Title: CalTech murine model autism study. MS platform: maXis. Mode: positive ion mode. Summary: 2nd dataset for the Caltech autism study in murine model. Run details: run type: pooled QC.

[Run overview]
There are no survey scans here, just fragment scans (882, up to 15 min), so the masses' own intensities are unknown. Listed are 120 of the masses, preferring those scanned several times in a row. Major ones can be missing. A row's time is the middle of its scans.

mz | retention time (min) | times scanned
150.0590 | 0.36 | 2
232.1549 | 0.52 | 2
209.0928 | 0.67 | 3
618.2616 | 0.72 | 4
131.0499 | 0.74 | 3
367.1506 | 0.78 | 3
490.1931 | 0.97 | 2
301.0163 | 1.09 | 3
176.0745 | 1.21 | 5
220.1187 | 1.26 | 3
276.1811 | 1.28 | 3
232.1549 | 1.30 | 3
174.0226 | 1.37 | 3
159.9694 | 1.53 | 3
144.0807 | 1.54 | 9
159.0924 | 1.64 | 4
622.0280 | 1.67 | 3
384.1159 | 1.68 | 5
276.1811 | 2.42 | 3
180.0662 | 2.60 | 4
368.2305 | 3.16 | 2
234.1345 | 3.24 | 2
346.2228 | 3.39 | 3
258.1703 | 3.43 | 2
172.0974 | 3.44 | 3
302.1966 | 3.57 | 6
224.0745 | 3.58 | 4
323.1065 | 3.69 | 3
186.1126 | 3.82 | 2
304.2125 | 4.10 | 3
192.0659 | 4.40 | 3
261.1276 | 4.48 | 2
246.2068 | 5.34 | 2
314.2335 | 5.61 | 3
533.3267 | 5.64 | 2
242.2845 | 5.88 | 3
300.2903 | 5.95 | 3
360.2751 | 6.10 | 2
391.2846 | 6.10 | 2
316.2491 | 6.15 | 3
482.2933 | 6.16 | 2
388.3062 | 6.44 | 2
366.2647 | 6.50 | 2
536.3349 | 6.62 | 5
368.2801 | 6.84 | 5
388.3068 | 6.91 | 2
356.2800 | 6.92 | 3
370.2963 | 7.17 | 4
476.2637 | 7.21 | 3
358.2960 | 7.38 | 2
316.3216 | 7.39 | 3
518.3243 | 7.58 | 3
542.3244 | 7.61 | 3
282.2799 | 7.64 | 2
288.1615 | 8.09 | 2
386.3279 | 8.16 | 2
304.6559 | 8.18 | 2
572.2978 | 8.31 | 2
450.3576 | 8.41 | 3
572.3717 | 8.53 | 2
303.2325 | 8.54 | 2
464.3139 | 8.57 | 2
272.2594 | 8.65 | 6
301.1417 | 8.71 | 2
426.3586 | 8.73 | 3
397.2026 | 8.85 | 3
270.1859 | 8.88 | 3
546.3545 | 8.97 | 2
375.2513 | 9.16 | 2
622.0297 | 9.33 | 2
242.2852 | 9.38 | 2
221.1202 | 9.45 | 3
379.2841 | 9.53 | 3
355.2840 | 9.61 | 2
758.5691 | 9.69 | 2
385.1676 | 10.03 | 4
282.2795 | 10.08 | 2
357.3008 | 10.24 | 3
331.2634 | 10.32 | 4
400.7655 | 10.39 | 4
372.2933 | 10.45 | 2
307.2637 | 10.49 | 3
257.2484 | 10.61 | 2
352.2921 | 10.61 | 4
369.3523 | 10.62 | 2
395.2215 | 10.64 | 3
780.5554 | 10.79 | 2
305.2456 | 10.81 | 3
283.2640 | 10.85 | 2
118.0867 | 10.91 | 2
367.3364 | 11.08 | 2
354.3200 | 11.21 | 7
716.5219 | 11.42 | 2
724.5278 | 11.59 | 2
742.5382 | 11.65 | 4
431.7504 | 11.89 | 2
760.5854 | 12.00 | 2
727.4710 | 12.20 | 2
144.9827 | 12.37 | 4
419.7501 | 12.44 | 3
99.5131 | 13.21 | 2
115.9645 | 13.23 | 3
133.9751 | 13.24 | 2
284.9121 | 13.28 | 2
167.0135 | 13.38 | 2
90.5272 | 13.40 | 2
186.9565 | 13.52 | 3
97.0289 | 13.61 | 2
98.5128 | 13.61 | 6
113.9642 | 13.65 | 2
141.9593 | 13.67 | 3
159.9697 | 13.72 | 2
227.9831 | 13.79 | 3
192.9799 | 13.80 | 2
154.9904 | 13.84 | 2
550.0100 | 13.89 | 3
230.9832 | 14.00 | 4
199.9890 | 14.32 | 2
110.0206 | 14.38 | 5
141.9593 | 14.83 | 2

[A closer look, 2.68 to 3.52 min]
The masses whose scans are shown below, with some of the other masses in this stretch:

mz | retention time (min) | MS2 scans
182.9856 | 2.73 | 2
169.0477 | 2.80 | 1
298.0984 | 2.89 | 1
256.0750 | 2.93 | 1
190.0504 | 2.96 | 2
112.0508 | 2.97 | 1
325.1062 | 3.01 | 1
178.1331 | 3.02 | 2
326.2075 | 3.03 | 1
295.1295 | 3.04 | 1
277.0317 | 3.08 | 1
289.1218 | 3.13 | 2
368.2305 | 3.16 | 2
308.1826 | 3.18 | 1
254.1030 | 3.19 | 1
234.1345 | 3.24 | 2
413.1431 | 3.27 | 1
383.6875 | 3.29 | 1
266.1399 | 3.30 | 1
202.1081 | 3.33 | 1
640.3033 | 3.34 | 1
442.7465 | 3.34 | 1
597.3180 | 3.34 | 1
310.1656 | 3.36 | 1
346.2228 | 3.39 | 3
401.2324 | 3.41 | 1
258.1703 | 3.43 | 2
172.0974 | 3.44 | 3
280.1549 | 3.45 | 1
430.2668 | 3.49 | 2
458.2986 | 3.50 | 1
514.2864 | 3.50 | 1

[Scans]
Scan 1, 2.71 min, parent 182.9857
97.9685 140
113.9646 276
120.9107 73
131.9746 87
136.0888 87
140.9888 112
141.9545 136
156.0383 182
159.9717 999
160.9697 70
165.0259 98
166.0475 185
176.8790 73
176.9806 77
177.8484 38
Likely inorganic or metal-containing ion. Estimated probability 0.80.

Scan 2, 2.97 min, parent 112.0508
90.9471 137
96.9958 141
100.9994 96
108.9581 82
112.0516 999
Best ion formula, uncertain: C4H6N3O+.

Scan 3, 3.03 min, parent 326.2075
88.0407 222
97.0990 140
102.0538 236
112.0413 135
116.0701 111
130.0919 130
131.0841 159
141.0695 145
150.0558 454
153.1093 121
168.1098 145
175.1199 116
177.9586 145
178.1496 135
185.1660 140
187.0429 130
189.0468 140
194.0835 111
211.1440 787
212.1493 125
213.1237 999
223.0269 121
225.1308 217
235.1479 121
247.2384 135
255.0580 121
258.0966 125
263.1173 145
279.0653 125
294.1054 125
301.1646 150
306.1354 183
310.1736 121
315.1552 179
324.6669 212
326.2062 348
Best ion formula, uncertain: C16H28N3O4+.

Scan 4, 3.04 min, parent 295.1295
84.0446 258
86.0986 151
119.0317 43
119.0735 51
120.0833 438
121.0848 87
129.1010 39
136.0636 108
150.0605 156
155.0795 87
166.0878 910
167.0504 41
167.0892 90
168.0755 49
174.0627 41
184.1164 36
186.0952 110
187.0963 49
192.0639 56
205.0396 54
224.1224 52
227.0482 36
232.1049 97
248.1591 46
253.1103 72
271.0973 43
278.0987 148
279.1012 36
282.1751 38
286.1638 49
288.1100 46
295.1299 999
Tentatively Glutamylphenylalanine, NC(CCC(=O)NC(Cc1ccccc1)C(=O)O)C(=O)O (C14H18N2O5, [M+H]+). Estimated probability 0.56. Class: Carboxylic acids and derivatives.
Assigned peaks: 84.0446: C4H6NO+; 136.0636: C7H8N2O+•; 166.0878: C9H12NO2+ (loss of C5H7NO3); 167.0504: C12H7O+; 295.1299: precursor
Candidates for C14H18N2O5 [M+H]+, with the chance of each: Glutamylphenylalanine, NC(CCC(=O)NC(Cc1ccccc1)C(=O)O)C(=O)O (0.56); 4-amino-4-[(1-carboxy-2-phenylethyl)carbamoyl]butanoic acid, NC(CCC(=O)O)C(=O)NC(Cc1ccccc1)C(=O)O (0.04); not listed (0.40)

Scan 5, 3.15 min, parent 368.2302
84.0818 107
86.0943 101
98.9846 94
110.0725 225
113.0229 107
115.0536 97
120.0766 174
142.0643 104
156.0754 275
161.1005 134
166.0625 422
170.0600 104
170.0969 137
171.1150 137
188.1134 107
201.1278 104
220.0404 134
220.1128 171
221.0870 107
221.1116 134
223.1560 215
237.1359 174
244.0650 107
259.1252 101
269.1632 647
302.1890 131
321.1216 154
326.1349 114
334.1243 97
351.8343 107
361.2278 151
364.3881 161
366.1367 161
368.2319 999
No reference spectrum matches. No confident formula. Small ions: 170.0969 C12H12N+, 84.0818 C5H10N+.

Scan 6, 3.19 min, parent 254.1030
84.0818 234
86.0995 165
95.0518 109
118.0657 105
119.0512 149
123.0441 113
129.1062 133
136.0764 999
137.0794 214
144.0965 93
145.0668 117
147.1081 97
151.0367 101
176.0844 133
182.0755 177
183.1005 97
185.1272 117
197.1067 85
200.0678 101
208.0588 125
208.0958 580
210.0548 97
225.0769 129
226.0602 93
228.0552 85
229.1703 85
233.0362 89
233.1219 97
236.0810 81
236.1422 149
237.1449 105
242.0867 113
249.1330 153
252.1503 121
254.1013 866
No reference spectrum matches. No confident formula. Small ions: 136.0764 C8H10NO+, 118.0657 C8H8N+, 84.0818 C5H10N+.

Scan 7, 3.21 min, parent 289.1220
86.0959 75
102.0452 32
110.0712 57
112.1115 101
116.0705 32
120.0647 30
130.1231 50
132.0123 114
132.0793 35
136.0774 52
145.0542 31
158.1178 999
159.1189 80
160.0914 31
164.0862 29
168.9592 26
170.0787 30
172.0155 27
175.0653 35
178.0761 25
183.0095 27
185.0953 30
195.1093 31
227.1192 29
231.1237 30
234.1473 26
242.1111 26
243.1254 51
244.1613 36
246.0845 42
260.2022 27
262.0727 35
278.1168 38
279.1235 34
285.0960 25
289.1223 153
Best ion formula, uncertain: C12H21N2O4S+. Estimated probability 0.55.
Assigned peaks: 86.0959: C5H12N+; 130.1231: C7H16NO+ (loss of C5H5NO3S); 132.0123: C4H6NO2S+ (loss of C8H15NO2); 158.1178: C8H16NO2+ (loss of C4H5NO2S); 289.1223: precursor

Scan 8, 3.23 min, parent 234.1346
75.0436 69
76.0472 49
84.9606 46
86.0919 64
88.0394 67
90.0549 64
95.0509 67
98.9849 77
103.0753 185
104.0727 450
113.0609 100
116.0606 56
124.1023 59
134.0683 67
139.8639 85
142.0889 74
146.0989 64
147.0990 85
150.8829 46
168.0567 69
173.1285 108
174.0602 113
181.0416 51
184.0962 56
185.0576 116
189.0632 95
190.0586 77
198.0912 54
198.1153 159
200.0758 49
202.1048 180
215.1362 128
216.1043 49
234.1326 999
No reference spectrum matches. No confident formula. Small ions: 113.0609 C6H9O2+, 90.0549 C3H8NO2+, 88.0394 C3H6NO2+, 75.0436 C3H7O2+.

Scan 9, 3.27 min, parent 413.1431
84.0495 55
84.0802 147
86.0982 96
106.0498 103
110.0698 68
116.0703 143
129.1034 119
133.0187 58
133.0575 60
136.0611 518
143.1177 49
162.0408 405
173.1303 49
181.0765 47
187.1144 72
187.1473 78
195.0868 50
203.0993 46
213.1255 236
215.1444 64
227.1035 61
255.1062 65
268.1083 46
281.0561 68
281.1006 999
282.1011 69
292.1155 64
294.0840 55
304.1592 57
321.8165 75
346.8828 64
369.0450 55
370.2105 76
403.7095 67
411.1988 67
Tentatively N6-Threonylcarbamoyladenosine, CC(O)C(NC(=O)Nc1ncnc2c1ncn2C1OC(CO)C(O)C1O)C(=O)O (C15H20N6O8, [M+H]+). Estimated probability 0.51. Class: Purine nucleosides.
Assigned peaks: 106.0498: C3H8NO3+; 116.0703: C5H10NO2+; 129.1034: C6H13N2O+; 136.0611: C4H10NO4+; 143.1177: C7H15N2O+; 162.0408: C5H8NO5+; 181.0765: C12H9N2+; 195.0868: C7H15O6+; 213.1255: C10H17N2O3+; 227.1035: C10H15N2O4+ (loss of C5H6N4O4); 281.1006: C10H13N6O4+ (loss of C5H8O4); 292.1155: C10H18N3O7+ (loss of C5H3N3O); 294.0840: C11H12N5O5+ (loss of C4H9NO3)
Candidates for C15H20N6O8 [M+H]+, with the chance of each: N6-Threonylcarbamoyladenosine, CC(O)C(NC(=O)Nc1ncnc2c1ncn2C1OC(CO)C(O)C1O)C(=O)O (0.51); CC(O)C(NC(=O)Nc1ncnc2c1ncn2C1(O)COC(CO)C1O)C(=O)O (0.05); CC(O)C(NC(=O)Nc1ncnc2c1ncn2C1(CO)OCC(O)C1O)C(=O)O (0.04); not listed (0.40)

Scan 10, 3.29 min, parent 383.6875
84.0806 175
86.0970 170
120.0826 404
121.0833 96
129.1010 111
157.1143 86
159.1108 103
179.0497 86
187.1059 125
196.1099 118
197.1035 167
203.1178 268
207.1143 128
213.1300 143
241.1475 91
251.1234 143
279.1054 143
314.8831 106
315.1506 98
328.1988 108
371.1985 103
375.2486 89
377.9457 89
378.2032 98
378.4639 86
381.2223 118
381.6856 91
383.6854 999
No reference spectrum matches. No confident formula. Small ions: 86.0970 C5H12N+, 84.0806 C5H10N+.

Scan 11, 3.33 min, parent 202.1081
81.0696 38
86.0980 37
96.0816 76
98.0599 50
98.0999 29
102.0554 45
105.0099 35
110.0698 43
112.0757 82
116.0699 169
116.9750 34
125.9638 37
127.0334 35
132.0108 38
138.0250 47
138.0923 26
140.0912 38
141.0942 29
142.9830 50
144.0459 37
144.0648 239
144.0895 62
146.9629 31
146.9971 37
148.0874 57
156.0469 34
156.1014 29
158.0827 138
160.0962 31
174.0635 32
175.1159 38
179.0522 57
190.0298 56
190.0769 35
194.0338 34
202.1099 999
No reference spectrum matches. No confident formula. Precursor loses CH2O2 + H2O to 138.0923. Small ions: 158.0827 C7H12NO3+, 148.0874 C8H10N3+, 138.0923 C8H12NO+, 102.0554 C4H8NO2+, 96.0816 C6H10N+, 81.0696 C6H9+.

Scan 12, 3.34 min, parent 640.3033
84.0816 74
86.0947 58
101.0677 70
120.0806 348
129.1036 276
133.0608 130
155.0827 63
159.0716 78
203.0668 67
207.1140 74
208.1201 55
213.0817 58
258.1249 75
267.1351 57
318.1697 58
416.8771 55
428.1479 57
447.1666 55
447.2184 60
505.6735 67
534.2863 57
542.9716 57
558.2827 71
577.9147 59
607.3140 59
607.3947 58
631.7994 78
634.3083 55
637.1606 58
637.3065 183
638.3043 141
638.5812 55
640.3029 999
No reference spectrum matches. No confident formula. Small ions: 129.1036 C6H13N2O+, 120.0806 C8H10N+, 84.0816 C5H10N+.

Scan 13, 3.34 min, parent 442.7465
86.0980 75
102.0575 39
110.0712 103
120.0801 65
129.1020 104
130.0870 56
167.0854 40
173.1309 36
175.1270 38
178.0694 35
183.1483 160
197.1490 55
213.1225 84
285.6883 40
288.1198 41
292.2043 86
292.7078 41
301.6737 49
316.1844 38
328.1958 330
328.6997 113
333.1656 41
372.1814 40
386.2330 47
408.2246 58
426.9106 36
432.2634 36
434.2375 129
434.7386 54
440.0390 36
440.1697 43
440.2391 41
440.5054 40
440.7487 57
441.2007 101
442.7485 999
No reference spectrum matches. No confident formula. Small ions: 130.0870 C6H12NO2+, 110.0712 C5H8N3+.

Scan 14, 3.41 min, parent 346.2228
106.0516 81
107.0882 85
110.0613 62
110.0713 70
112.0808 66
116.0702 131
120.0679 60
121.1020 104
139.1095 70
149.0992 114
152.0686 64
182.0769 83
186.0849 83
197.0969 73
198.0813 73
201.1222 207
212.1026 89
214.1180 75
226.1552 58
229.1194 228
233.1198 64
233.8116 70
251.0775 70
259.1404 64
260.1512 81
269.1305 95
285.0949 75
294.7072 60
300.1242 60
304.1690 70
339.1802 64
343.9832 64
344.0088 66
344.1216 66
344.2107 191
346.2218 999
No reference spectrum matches. No confident formula. Small ions: 121.1020 C9H13+, 110.0713 C5H8N3+, 110.0613 C6H8NO+.

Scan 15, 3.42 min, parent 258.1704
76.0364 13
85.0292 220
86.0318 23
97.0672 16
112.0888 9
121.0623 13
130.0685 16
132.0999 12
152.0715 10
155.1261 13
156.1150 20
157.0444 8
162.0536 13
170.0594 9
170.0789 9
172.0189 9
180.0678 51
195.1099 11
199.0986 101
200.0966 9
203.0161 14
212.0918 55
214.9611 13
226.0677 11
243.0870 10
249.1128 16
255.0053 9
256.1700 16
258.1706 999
Composition C13H24NO4+; not identified further.

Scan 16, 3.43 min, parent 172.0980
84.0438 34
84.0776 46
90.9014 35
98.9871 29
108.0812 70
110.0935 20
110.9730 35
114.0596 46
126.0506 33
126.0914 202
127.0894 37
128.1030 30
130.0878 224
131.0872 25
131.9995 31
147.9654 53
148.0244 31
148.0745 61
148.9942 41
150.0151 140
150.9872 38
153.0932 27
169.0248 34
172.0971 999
Composition C8H14NO3+; not identified further. This scan alone may not settle the call.

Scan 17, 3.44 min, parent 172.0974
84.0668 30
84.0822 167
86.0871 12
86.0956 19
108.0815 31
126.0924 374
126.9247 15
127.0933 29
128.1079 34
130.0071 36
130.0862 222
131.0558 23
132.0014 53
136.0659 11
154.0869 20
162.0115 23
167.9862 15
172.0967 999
Likely formula C8H13NO3 ([M+H]+, ion C8H14NO3+). This scan alone may not settle the call. Estimated probability 0.82.
Assigned peaks: 84.0822: C5H10N+ (loss of C3H4O3); 108.0815: C7H10N+ (loss of CH2O2 + H2O); 126.0924: C7H12NO+ (loss of CH2O2); 128.1079: C7H14NO+ (loss of CO2); 130.0862: C6H12NO2+ (loss of C2H2O); 154.0869: C8H12NO2+ (loss of H2O); 172.0967: precursor
Candidates for C8H13NO3 [M+H]+, with the chance of each: 1-acetylpiperidine-2-carboxylic acid, CC(=O)N1CCCCC1C(=O)O (0.27); not listed (0.73)

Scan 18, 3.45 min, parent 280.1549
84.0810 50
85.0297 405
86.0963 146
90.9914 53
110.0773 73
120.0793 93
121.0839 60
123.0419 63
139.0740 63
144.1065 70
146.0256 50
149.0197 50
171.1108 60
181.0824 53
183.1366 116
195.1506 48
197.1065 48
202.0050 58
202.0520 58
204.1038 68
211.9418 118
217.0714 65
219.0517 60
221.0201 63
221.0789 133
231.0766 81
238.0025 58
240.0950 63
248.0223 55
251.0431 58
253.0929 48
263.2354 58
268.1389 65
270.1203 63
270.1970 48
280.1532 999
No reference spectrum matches. No confident formula. Small ions: 86.0963 C5H12N+, 85.0297 C4H5O2+, 84.0810 C5H10N+.

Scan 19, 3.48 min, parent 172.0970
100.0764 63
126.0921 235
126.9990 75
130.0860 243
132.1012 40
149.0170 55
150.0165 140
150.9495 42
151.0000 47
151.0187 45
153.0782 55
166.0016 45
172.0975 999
Likely formula C8H13NO3 ([M+H]+, ion C8H14NO3+). Estimated probability 0.95.
Assigned peaks: 100.0764: C5H10NO+ (loss of C3H4O2); 126.0921: C7H12NO+ (loss of CH2O2); 130.0860: C6H12NO2+ (loss of C2H2O); 153.0782: C8H11NO2+•; 172.0975: precursor
Candidates for C8H13NO3 [M+H]+, with the chance of each: 1-acetylpiperidine-2-carboxylic acid, CC(=O)N1CCCCC1C(=O)O (0.16); not listed (0.84)

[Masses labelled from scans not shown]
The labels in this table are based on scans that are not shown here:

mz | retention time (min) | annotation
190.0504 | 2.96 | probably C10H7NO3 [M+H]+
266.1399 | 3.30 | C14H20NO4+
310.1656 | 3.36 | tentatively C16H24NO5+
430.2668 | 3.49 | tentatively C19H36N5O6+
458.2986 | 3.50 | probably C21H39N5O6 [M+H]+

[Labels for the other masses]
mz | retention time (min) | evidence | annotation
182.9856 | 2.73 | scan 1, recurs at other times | probably an inorganic or metal-containing ion (perhaps background, or a peak's tail)
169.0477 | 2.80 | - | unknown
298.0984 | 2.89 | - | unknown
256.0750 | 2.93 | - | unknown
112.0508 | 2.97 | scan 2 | tentatively C4H6N3O+
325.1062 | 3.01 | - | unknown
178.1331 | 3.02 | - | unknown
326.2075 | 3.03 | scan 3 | tentatively C16H28N3O4+
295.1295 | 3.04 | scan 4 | tentatively Glutamylphenylalanine, C14H18N2O5 [M+H]+
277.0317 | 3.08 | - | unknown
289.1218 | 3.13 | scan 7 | tentatively C12H21N2O4S+
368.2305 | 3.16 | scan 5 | unknown
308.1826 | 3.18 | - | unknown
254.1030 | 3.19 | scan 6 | unknown
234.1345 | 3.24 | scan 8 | unknown
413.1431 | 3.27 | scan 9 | tentatively N6-Threonylcarbamoyladenosine, C15H20N6O8 [M+H]+
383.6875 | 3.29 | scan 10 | unknown
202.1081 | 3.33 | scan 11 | unknown
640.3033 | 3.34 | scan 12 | unknown
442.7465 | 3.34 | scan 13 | unknown
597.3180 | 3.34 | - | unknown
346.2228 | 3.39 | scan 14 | unknown
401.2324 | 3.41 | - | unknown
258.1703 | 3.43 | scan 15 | probably C13H24NO4+
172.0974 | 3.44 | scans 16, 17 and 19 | probably C8H13NO3 [M+H]+
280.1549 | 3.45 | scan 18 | unknown
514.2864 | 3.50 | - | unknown